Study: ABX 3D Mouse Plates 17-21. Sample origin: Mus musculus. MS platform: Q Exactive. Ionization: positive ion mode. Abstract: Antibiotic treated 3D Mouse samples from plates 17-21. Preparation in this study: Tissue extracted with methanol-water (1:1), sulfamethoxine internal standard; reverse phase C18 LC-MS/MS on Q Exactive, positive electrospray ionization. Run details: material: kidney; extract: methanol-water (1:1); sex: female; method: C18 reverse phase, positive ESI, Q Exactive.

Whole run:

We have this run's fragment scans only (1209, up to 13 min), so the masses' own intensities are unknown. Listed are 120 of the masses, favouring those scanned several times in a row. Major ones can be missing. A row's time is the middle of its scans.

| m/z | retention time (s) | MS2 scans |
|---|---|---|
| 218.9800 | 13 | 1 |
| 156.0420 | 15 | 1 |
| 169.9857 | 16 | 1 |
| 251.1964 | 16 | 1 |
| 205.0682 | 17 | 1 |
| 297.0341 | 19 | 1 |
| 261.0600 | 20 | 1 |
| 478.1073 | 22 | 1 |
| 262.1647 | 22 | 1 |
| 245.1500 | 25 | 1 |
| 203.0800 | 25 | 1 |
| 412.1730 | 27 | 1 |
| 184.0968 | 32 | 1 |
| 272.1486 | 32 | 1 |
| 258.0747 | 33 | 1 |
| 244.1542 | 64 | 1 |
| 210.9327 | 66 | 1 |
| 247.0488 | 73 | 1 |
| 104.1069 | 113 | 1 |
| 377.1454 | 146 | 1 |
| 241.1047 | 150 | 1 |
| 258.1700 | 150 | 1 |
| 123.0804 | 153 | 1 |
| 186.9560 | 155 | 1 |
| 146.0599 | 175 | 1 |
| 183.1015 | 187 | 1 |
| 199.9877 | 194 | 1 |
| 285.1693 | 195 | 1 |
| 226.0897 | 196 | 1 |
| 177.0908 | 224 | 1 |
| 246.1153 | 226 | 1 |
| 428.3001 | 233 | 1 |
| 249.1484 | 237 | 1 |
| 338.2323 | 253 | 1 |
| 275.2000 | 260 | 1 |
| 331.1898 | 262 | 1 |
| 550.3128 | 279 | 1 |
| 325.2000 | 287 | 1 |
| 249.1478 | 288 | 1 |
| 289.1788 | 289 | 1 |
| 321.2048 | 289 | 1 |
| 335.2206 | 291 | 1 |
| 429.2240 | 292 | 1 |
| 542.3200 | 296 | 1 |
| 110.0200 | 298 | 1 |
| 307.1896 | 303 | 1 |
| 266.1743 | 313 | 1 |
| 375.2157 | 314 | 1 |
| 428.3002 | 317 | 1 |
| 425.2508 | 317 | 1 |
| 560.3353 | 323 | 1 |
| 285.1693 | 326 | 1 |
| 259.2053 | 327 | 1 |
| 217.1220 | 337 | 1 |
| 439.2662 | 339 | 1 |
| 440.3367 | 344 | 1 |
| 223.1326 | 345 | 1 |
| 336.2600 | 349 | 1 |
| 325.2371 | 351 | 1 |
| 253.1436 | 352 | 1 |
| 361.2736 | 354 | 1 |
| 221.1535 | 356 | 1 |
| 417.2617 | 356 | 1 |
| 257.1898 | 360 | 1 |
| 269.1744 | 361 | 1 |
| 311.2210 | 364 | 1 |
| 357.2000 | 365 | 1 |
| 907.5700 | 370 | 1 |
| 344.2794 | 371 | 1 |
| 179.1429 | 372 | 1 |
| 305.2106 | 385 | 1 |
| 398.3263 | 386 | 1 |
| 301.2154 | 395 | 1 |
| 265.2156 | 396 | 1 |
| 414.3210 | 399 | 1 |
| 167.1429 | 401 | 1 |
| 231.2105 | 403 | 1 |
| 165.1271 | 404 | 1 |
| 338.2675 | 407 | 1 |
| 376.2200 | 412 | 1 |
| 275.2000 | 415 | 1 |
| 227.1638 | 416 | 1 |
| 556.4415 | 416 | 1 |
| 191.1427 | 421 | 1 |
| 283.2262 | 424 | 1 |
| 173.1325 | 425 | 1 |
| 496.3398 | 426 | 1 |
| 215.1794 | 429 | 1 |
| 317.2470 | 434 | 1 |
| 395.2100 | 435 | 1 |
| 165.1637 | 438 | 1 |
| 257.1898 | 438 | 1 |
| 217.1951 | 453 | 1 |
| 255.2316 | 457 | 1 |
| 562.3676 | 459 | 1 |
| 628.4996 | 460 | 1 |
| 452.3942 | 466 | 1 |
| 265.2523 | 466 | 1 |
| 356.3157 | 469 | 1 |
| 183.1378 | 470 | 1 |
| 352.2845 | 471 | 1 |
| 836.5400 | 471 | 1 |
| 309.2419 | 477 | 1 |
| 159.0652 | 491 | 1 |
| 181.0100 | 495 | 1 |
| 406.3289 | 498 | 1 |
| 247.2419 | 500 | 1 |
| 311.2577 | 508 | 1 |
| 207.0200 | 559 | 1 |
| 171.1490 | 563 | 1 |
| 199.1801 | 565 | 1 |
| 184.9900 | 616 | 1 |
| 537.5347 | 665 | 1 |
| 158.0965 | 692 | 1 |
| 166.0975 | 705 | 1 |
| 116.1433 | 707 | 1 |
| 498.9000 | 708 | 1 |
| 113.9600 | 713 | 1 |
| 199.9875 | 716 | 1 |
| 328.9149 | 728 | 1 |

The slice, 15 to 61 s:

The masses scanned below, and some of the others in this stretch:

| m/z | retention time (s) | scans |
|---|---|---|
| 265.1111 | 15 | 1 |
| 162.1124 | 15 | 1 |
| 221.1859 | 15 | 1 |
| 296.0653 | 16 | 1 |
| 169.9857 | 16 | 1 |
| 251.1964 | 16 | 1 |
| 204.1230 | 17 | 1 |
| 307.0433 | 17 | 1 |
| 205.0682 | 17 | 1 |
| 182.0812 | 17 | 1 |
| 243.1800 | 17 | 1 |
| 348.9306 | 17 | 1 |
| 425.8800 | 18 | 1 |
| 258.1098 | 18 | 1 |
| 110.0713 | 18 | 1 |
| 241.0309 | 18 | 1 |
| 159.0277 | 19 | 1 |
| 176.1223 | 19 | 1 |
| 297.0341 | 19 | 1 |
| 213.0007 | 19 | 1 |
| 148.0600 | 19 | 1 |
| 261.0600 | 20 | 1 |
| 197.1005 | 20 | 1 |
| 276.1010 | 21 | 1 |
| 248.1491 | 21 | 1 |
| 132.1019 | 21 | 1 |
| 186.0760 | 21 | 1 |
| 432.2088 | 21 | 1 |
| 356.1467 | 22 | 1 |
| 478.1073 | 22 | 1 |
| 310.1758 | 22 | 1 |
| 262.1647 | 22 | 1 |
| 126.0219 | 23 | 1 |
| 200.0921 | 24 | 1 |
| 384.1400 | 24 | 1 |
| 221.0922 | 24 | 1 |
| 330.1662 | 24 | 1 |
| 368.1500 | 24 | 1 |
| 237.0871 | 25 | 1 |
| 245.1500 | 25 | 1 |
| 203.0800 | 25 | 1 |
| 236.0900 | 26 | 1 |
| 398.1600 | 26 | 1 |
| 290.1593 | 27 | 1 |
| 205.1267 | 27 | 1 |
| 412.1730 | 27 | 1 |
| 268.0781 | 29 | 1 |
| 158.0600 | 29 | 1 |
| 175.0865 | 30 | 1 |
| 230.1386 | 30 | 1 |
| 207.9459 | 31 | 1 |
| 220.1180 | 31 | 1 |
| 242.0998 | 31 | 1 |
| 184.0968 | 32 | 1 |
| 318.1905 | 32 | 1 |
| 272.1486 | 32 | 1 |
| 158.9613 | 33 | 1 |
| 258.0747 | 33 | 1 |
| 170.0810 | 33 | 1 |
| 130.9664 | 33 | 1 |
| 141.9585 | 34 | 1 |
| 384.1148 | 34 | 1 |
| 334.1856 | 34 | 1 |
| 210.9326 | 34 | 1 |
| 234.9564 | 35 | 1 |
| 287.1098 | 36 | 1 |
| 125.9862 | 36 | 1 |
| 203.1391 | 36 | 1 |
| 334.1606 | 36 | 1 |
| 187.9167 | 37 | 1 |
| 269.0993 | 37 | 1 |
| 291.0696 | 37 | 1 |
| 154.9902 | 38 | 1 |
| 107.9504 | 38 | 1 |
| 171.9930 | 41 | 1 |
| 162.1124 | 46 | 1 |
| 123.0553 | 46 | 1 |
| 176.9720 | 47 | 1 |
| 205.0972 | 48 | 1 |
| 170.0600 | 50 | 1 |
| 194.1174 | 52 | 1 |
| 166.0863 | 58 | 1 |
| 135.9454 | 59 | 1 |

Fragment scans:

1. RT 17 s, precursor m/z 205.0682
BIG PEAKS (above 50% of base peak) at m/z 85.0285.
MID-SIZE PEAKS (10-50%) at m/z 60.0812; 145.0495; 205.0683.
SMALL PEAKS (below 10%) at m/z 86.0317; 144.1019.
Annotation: [M+Na]+ of C6H14O6: Mannitol, OCC(O)C(O)C(O)C(O)CO, or an isomer much like it. Confidence 0.93. Likely class: Organooxygen compounds.
Assigned peaks: 205.0683 C6H14NaO6+ precursor; 145.0495 C6H9O4+; 85.0285 C4H5O2+

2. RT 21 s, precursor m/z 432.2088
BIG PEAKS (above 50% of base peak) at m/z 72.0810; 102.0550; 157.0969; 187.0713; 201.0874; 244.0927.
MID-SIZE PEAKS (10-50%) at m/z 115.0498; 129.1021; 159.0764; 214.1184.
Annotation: Ion C17H30N5O8+, likely [M+H]+ of C17H29N5O8; structure open. Confidence 0.98. Likely class: Polypeptides.
Structure candidates for C17H29N5O8 [M+H]+, most likely first: CC(NC(=O)C(CCC(=O)O)NC(=O)CNC(=O)CNC(=O)C(N)C(C)C)C(=O)O (in silico) 12%; not listed 88%
Assigned peaks: 244.0927 C9H14N3O5+; 214.1184 C9H16N3O3+; 201.0874 C8H13N2O4+; 187.0713 C7H11N2O4+; 159.0764 C6H11N2O3+; 157.0969 C7H13N2O2+; 129.1021 C6H13N2O+; 115.0498 C4H7N2O2+; 102.0550 C4H8NO2+; 72.0810 C4H10N+

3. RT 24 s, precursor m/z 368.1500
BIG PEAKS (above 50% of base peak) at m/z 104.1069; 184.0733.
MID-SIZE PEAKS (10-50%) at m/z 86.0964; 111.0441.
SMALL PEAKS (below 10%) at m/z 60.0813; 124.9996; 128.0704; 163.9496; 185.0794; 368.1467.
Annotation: Fragments with one fitting formula: 111.0441 C6H7O2+, 104.1069 C5H14NO+, 86.0964 C5H12N+.

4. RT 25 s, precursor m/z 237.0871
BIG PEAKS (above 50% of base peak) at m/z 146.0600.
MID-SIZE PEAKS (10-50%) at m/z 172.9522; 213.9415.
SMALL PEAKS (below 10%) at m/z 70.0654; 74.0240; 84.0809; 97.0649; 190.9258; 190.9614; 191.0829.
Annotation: Tentatively Formylkynurenine, NC(CC(=O)c1ccccc1NC=O)C(=O)O or a related isomer (C11H12N2O4, [M+H]+). A better scan would help confirm this. Confidence 0.54.
Structure candidates, most likely first: Formylkynurenine, NC(CC(=O)c1ccccc1NC=O)C(=O)O as [M+H]+ 30%; 3-(5-hydroxy-1H-indol-3-yl)-2-oxopropanoic acid, O=C(O)C(=O)Cc1c[nH]c2ccc(O)cc12 as [M+NH4]+ 12%; not listed 58%
Assigned peaks: 146.0600 C9H8NO+

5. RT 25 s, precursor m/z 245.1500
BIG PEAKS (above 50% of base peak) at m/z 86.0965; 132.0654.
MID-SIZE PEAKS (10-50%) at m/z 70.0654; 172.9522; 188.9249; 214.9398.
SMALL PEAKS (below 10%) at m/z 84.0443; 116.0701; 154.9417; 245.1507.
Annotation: Tentatively CC(C)CC(N)C(=O)N1CC(O)CC1C(=O)O or a related isomer (C11H20N2O4, [M+H]+). Confidence 0.65.
Assigned peaks: 245.1507 C11H21N2O4+ precursor; 132.0654 C5H10NO3+; 116.0701 C5H10NO2+; 86.0965 C5H12N+; 84.0443 C4H6NO+; 70.0654 C4H8N+

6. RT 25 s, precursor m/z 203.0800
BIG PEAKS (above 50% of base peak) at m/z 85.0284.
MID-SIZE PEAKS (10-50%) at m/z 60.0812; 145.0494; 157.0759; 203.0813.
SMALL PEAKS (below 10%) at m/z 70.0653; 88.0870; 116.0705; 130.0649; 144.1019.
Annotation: Fragments with one fitting formula: 157.0759 C10H9N2+, 145.0494 C6H9O4+, 85.0284 C4H5O2+, 60.0812 C3H10N+.

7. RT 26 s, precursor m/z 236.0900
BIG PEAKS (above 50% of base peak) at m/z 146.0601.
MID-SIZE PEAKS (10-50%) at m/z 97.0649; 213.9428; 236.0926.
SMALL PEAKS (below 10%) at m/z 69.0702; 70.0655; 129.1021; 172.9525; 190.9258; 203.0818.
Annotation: Fragments with one fitting formula: 97.0649 C6H9O+, 70.0655 C4H8N+, 69.0702 C5H9+.

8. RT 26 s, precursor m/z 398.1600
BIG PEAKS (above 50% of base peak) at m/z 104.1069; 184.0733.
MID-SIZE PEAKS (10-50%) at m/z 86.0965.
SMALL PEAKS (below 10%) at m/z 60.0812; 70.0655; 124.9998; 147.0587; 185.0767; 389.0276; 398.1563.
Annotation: Fragments with one fitting formula: 104.1069 C5H14NO+, 86.0965 C5H12N+, 70.0655 C4H8N+.

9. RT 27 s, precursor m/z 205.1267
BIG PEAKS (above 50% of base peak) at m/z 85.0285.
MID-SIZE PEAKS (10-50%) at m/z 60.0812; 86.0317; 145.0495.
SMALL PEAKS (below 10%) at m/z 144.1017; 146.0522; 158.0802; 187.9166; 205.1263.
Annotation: The ion is C9H18NO4+. Confidence 0.98. Likely class: Carboxylic acids and derivatives. What was isolated is the M+1 isotope of that ion.

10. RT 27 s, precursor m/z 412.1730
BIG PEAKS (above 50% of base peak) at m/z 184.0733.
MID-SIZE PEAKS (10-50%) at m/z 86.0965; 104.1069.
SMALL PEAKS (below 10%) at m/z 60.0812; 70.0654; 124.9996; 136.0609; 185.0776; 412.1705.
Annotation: Tentatively the lipid LPC 8:2;O2 (C16H30NO9P, [M+H]+). Confidence 0.62.
Assigned peaks: 412.1705 C16H31NO9P+ precursor; 184.0733 C5H15NO4P+; 124.9996 C2H6O4P+; 104.1069 C5H14NO+; 86.0965 C5H12N+; 70.0654 C4H8N+; 60.0812 C3H10N+

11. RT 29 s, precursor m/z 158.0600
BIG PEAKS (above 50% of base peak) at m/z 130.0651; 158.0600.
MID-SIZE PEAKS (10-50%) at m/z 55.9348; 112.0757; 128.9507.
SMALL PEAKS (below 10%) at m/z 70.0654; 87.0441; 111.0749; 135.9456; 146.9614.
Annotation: Best ion formula, uncertain: C10H8NO+.

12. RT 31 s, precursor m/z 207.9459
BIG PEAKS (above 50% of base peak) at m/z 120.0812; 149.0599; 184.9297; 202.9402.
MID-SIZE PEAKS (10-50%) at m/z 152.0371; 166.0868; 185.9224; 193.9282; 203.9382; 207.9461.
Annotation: Reads as inorganic or metal-containing ion. A better scan would help confirm this. Confidence 0.78.

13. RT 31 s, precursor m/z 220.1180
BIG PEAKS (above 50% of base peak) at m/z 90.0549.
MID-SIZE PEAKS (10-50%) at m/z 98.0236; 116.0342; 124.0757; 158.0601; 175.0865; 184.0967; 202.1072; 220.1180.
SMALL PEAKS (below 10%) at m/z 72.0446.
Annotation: [M+H]+, C9H17NO5, CC(C)(CO)C(O)C(=O)NCCC(=O)O, pantothenic acid [level 2] Regioisomers cannot be ruled out by MS2.
Assigned peaks: 220.1180 C9H18NO5+ precursor; 202.1072 C9H16NO4+; 184.0967 C9H14NO3+; 124.0757 C7H10NO+; 116.0342 C4H6NO3+ (piece *C(=O)NCCC(=O)O); 98.0236 C4H4NO2+; 90.0549 C3H8NO2+; 72.0446 C3H6NO+

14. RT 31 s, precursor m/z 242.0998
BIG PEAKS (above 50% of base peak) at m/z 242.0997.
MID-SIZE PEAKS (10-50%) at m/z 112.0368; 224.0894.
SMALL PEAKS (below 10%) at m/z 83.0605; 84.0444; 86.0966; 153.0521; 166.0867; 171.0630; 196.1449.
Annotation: Comes out with scan 13, and the two masses fit one molecule, C9H17NO5, as [M+H]+ there and [M+Na]+ here. [M+Na]+ of C9H17NO5, probably pantothenic acid, CC(C)(CO)C(O)C(=O)NCCC(=O)O. Confidence 0.87. Likely class: Organooxygen compounds.
Structure candidates for C9H17NO5 [M+Na]+, most likely first: pantothenic acid, CC(C)(CO)C(O)C(=O)NCCC(=O)O 87%; not listed 13%
Assigned peaks: 242.0997 C9H17NNaO5+ precursor; 224.0894 C9H15NNaO4+; 171.0630 C6H12NaO4+; 166.0867 C9H12NO2+; 153.0521 C6H10NaO3+; 112.0368 C3H7NNaO2+; 86.0966 C5H12N+; 84.0444 C4H6NO+

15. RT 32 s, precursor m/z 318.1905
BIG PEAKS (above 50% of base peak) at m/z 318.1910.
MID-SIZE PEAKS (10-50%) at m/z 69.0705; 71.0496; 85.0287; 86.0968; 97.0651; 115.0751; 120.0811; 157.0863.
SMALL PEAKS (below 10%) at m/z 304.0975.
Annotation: Tentatively the lipid CAR 8:1;O2 (C15H27NO6, [M+H]+). Confidence 0.52.
Assigned peaks: 318.1910 C15H28NO6+ precursor; 157.0863 C8H13O3+; 120.0811 C8H10N+; 115.0751 C6H11O2+; 97.0651 C6H9O+; 86.0968 C5H12N+; 85.0287 C4H5O2+; 71.0496 C4H7O+; 69.0705 C5H9+

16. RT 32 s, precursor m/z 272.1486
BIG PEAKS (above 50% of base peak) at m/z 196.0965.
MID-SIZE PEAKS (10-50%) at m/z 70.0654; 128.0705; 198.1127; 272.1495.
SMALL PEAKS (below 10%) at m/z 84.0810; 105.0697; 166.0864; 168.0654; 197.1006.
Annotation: Best ion formula, uncertain: C13H22NO5+. Another ion of the same compound would help confirm this. Confidence 0.67.
Assigned peaks: 272.1495 C13H22NO5+ precursor; 198.1127 C10H16NO3+; 196.0965 C10H14NO3+; 168.0654 C8H10NO3+; 166.0864 C9H12NO2+; 128.0705 C6H10NO2+; 105.0697 C8H9+; 84.0810 C5H10N+; 70.0654 C4H8N+

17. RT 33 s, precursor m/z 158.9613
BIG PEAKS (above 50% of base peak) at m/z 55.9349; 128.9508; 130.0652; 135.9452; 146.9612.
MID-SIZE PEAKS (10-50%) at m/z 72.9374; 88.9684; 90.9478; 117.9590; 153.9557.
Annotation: Reads as salt cluster ion. Confidence 0.80.

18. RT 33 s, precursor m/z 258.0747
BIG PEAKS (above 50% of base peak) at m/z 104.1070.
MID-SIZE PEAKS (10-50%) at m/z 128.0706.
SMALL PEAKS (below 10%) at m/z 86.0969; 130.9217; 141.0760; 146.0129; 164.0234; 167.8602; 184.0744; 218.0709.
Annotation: Comes out with scan 13, and together they fit one molecule, C9H17NO5, as [M+H]+ there and [M+K]+ here. From this scan alone: Fragments with one fitting formula: 128.0706 C6H10NO2+, 104.1070 C5H14NO+, 86.0969 C5H12N+.

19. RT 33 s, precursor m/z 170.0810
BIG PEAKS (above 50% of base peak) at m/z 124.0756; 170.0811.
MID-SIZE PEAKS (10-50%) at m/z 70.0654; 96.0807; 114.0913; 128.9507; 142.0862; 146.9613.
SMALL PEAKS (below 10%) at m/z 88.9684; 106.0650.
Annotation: Best ion formula, uncertain: C8H12NO3+. Confidence 0.71.
Assigned peaks: 170.0811 C8H12NO3+ precursor; 142.0862 C7H12NO2+; 124.0756 C7H10NO+; 114.0913 C6H12NO+; 106.0650 C7H8N+; 96.0807 C6H10N+; 70.0654 C4H8N+

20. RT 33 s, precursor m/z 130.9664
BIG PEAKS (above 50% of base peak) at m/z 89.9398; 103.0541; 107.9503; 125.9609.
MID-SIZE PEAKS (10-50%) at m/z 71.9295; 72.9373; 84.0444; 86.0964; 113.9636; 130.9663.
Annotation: Probably not a sample metabolite as such: iron adduct ion, FeC2H5NO2+. Confidence 0.97.

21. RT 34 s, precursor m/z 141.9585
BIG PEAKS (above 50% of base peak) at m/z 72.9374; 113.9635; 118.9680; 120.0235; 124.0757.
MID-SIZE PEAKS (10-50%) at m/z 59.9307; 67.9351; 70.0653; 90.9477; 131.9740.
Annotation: Reads as inorganic or metal-containing ion. Confidence 0.80.

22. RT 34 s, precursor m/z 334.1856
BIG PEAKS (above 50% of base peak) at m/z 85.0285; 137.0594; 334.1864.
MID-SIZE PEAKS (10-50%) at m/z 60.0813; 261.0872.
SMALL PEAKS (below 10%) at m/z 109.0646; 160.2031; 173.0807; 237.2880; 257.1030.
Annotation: Tentatively the lipid CAR 8:1;O3 (C15H27NO7, [M+H]+). Confidence 0.83.
Assigned peaks: 334.1864 C15H28NO7+ precursor; 173.0807 C8H13O4+; 137.0594 C8H9O2+; 109.0646 C7H9O+; 85.0285 C4H5O2+; 60.0813 C3H10N+

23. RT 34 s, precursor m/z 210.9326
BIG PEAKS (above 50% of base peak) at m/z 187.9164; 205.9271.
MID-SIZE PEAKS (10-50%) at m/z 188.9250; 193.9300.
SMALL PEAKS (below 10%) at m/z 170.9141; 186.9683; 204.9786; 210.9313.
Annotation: Reads as inorganic or metal-containing ion. Confidence 0.80.

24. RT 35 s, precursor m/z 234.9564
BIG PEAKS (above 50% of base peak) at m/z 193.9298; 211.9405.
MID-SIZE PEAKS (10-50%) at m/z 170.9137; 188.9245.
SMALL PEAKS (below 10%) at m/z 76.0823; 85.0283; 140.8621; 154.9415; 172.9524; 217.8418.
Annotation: Reads as inorganic or metal-containing ion. Confidence 0.80.

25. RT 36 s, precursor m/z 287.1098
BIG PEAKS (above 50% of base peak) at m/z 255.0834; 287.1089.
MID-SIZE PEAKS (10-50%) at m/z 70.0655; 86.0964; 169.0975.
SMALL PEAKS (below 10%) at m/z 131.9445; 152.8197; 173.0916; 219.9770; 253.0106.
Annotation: Neutral losses: CH4O to 255.0834. Fragments with one fitting formula: 169.0975 C8H13N2O2+, 86.0964 C5H12N+, 70.0655 C4H8N+. Tentative formulas, best first: C9H15N6O5+, score 0.34.

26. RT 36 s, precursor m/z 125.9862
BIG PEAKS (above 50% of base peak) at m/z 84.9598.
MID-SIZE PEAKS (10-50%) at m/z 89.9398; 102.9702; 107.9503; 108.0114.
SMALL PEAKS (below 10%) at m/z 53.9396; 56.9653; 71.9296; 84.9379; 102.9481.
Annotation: Reads as inorganic or metal-containing ion. Confidence 0.80.

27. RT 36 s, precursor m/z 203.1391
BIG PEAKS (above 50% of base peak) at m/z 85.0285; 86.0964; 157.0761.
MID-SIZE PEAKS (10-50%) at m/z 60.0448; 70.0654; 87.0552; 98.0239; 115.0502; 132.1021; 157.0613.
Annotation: Tentatively Ala-Leu, CC(C)CC(NC(=O)C(C)N)C(=O)O or a related isomer (C9H18N2O3, [M+H]+). A better scan would help confirm this. Confidence 0.57.
Assigned peaks: 132.1021 C6H14NO2+; 115.0502 C4H7N2O2+; 98.0239 C4H4NO2+; 87.0552 C3H7N2O+; 86.0964 C5H12N+; 85.0285 C4H5O2+; 70.0654 C4H8N+; 60.0448 C2H6NO+

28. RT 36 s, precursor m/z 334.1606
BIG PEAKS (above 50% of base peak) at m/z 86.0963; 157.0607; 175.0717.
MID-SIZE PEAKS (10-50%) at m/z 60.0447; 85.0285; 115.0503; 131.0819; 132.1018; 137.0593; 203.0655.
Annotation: Tentatively Ser-Asp-Leu, CC(C)CC(NC(=O)C(CC(=O)O)NC(=O)C(N)CO)C(=O)O or a related isomer (C13H23N3O7, [M+H]+). Confidence 0.51.
Structure candidates for C13H23N3O7 [M+H]+, most likely first: Ser-Asp-Leu, CC(C)CC(NC(=O)C(CC(=O)O)NC(=O)C(N)CO)C(=O)O 23%; Ser-Asp-Ile, CCC(C)C(NC(=O)C(CC(=O)O)NC(=O)C(N)CO)C(=O)O 8%; not listed 69%
Assigned peaks: 203.0655 C7H11N2O5+; 175.0717 C6H11N2O4+; 157.0607 C6H9N2O3+; 137.0593 C8H9O2+; 132.1018 C6H14NO2+; 131.0819 C5H11N2O2+; 115.0503 C4H7N2O2+; 86.0963 C5H12N+; 85.0285 C4H5O2+; 60.0447 C2H6NO+

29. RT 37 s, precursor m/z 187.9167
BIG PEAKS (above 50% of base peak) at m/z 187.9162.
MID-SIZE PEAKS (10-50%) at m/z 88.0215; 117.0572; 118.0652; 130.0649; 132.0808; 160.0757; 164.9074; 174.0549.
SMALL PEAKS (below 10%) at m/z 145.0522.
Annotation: Reads as inorganic or metal-containing ion. A better scan would help confirm this. Confidence 0.78.

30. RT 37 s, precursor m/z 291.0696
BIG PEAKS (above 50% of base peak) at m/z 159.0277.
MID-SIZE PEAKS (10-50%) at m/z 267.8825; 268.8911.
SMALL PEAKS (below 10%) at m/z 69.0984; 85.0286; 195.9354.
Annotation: [M+Na]+ of C10H12N4O5; best candidate, uncertain: Inosine, O=c1nc[nH]c2c1ncn2C1OC(CO)C(O)C1O. Confidence 0.58.
Structure candidates for C10H12N4O5 [M+Na]+, most likely first: Inosine, O=c1nc[nH]c2c1ncn2C1OC(CO)C(O)C1O 58%; O=C1N=CN=C2C1C=NN2C1OC(CO)C(O)C1O 5%; not listed 37%
Assigned peaks: 159.0277 C5H4N4NaO+; 85.0286 C4H5O2+

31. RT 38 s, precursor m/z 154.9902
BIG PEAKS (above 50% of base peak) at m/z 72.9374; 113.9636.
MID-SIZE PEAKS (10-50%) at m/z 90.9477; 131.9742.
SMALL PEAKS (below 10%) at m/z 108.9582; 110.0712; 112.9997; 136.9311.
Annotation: Reads as inorganic or metal-containing ion. Confidence 0.80.

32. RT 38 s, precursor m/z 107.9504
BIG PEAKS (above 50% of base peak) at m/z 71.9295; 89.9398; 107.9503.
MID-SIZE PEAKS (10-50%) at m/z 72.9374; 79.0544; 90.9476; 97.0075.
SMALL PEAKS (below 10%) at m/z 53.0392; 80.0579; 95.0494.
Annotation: Reads as inorganic or metal-containing ion. Confidence 0.80.

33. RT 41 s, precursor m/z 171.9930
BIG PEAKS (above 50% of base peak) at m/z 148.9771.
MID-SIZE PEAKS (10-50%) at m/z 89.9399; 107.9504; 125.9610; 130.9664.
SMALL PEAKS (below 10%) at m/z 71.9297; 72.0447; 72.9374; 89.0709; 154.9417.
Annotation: Reads as inorganic or metal-containing ion. Confidence 0.80.

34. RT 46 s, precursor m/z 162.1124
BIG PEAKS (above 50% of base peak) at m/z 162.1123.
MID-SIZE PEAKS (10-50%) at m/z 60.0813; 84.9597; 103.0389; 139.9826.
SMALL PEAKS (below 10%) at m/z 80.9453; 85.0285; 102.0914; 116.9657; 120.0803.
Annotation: The ion is C7H16NO3+.

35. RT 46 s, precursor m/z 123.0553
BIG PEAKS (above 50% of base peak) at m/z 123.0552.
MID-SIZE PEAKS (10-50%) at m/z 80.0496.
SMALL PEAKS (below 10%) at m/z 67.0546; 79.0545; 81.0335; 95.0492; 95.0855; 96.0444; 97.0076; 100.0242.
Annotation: [M+H]+ of C6H6N2O, probably Nicotinamide, NC(=O)c1cccnc1. Confidence 0.90. Likely class: Pyridines and derivatives.
Structure candidates for C6H6N2O [M+H]+, most likely first: Nicotinamide, NC(=O)c1cccnc1 90%; not listed 10%
Assigned peaks: 123.0552 C6H7N2O+ precursor; 96.0444 C5H6NO+; 81.0335 C5H5O+; 80.0496 C5H6N+; 67.0546 C5H7+

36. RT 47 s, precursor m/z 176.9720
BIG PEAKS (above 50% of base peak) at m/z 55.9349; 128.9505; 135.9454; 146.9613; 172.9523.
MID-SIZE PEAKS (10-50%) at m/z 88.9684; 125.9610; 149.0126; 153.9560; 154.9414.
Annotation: Reads as inorganic or metal-containing ion. A better scan would help confirm this. Confidence 0.78.

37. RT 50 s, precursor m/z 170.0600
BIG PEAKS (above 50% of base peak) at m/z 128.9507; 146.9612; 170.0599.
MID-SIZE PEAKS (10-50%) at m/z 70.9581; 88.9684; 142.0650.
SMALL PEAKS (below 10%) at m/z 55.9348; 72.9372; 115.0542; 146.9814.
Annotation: The ion is C11H8NO+. Some main peaks are unassigned, so the spectrum may be mixed.

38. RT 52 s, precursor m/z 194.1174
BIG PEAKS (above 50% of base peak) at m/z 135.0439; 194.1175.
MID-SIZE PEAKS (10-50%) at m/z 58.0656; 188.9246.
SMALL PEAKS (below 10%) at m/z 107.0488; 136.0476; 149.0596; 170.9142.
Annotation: Ion C11H16NO2+, likely [M]+ of C11H16NO2; structure open. Confidence 0.84.
Structure candidates for C11H16NO2 [M]+, most likely first: (4-carboxyphenyl)methyl-trimethylazanium, C[N+](C)(C)Cc1ccc(C(=O)O)cc1 52%; (3-carboxyphenyl)methyl-trimethylazanium, C[N+](C)(C)Cc1cccc(C(=O)O)c1 3%; not listed 45%
Assigned peaks: 194.1175 C11H16NO2+ precursor; 135.0439 C8H7O2+; 58.0656 C3H8N+

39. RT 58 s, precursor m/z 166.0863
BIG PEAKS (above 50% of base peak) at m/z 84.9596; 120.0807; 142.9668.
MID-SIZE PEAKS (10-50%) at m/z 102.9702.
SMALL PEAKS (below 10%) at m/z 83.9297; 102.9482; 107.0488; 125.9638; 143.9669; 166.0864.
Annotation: The ion is C9H12NO2+. Some main peaks are unassigned, so the spectrum may be mixed.

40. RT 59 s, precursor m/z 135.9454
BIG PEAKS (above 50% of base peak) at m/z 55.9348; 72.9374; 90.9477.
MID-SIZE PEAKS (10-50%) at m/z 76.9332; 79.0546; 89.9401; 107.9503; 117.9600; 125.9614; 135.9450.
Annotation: Reads as inorganic or metal-containing ion. Confidence 0.80.

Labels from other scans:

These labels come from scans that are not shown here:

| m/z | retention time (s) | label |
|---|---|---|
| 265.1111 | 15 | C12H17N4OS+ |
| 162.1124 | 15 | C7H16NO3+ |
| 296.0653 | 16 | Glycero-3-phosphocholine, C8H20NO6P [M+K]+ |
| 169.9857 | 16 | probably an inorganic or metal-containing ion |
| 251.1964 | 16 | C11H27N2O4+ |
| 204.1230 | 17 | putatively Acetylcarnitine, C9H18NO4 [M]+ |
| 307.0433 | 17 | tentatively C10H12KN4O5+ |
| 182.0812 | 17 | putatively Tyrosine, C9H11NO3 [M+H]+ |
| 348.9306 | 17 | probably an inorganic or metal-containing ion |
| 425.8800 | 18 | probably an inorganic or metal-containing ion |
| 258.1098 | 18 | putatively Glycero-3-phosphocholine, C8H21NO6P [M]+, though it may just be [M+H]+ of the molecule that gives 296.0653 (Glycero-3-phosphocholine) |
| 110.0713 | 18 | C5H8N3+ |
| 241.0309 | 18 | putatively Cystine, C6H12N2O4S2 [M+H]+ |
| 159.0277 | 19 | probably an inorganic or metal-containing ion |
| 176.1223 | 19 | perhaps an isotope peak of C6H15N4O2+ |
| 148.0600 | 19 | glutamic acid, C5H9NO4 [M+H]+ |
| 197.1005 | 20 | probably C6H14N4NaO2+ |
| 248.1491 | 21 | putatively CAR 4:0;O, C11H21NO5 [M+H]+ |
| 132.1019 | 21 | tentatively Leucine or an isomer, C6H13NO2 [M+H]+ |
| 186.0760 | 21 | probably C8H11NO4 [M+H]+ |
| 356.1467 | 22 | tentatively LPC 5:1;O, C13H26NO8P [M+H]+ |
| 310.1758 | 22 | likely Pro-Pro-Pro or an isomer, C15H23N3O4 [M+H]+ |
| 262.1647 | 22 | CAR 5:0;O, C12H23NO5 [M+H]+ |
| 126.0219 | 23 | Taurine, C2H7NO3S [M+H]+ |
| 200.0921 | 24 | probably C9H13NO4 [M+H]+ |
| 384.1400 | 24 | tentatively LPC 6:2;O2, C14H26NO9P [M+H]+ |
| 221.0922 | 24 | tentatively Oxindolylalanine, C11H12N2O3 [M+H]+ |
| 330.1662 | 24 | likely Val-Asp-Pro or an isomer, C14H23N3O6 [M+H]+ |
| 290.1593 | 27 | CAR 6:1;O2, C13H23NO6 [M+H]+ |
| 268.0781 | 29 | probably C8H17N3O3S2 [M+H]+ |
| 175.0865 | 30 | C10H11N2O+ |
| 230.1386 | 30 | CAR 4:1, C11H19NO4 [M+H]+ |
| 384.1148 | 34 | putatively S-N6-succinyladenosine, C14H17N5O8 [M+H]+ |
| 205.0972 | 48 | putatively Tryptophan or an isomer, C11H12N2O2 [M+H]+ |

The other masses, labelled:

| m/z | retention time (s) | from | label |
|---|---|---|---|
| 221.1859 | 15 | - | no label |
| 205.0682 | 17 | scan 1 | Mannitol or an isomer, C6H14O6 [M+Na]+ |
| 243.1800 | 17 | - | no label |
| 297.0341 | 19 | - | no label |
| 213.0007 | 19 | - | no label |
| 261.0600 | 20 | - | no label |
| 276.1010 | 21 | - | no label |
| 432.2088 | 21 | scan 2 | probably C17H29N5O8 [M+H]+ |
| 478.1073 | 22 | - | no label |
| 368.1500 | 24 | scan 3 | no label |
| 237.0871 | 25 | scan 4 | tentatively Formylkynurenine or an isomer, C11H12N2O4 [M+H]+ |
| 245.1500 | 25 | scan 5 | tentatively CC(C)CC(N)C(=O)N1CC(O)CC1C(=O)O or an isomer, C11H20N2O4 [M+H]+ |
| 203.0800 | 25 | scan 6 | no label |
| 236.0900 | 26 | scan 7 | no label |
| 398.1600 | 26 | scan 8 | no label |
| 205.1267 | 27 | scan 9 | perhaps an isotope peak of C9H18NO4+ |
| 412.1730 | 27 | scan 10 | tentatively LPC 8:2;O2, C16H30NO9P [M+H]+ |
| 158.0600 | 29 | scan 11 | tentatively C10H8NO+ |
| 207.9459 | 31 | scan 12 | probably an inorganic or metal-containing ion |
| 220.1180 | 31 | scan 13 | putatively pantothenic acid, C9H17NO5 [M+H]+ |
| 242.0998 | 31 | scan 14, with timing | probably [M+Na]+ of the molecule that gives 220.1180 (putatively pantothenic acid) |
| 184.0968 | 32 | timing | probably [M+H-2H2O]+ of the molecule that gives 220.1180 (putatively pantothenic acid) |
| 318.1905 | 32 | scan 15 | tentatively CAR 8:1;O2, C15H27NO6 [M+H]+ |
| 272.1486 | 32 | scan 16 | tentatively C13H22NO5+ |
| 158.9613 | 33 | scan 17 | probably a salt cluster ion |
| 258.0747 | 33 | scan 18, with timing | probably [M+K]+ of the molecule that gives 220.1180 (putatively pantothenic acid) |
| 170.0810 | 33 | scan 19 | tentatively C8H12NO3+ |
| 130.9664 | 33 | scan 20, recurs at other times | probably an iron adduct ion (perhaps background, or a peak's tail) |
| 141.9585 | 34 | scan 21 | probably an inorganic or metal-containing ion |
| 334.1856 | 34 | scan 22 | tentatively CAR 8:1;O3, C15H27NO7 [M+H]+ |
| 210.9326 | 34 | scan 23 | probably an inorganic or metal-containing ion |
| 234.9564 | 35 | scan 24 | probably an inorganic or metal-containing ion |
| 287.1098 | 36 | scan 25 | no label |
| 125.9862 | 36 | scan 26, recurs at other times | probably an inorganic or metal-containing ion (perhaps background, or a peak's tail) |
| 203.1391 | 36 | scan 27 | tentatively Ala-Leu or an isomer, C9H18N2O3 [M+H]+ |
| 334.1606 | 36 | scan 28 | tentatively Ser-Asp-Leu or an isomer, C13H23N3O7 [M+H]+ |
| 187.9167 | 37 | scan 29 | probably an inorganic or metal-containing ion |
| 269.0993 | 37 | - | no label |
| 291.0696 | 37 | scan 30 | tentatively Inosine, C10H12N4O5 [M+Na]+ |
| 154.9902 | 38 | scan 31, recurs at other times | probably an inorganic or metal-containing ion (perhaps background, or a peak's tail) |
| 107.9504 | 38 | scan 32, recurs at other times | probably an inorganic or metal-containing ion (perhaps background, or a peak's tail) |
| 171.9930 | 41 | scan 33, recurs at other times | probably an inorganic or metal-containing ion (perhaps background, or a peak's tail) |
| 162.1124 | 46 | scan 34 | probably C7H16NO3+ |
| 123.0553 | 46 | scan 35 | likely Nicotinamide, C6H6N2O [M+H]+ |
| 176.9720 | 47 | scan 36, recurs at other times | probably an inorganic or metal-containing ion (perhaps background, or a peak's tail) |
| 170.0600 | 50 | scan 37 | probably C11H8NO+ (the spectrum may be mixed) |
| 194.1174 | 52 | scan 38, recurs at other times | probably C11H16NO2 [M]+ (perhaps background, or a peak's tail) |
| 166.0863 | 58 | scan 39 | probably C9H12NO2+ (the spectrum may be mixed) |
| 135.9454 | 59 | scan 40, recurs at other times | probably an inorganic or metal-containing ion (perhaps background, or a peak's tail) |

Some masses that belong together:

- At 31 s, 4 masses probably come from one molecule, putatively pantothenic acid (C9H17NO5): 220.1180 [M+H]+, 242.0998 [M+Na]+, 258.0747 [M+K]+ and 184.0968 [M+H-2H2O]+.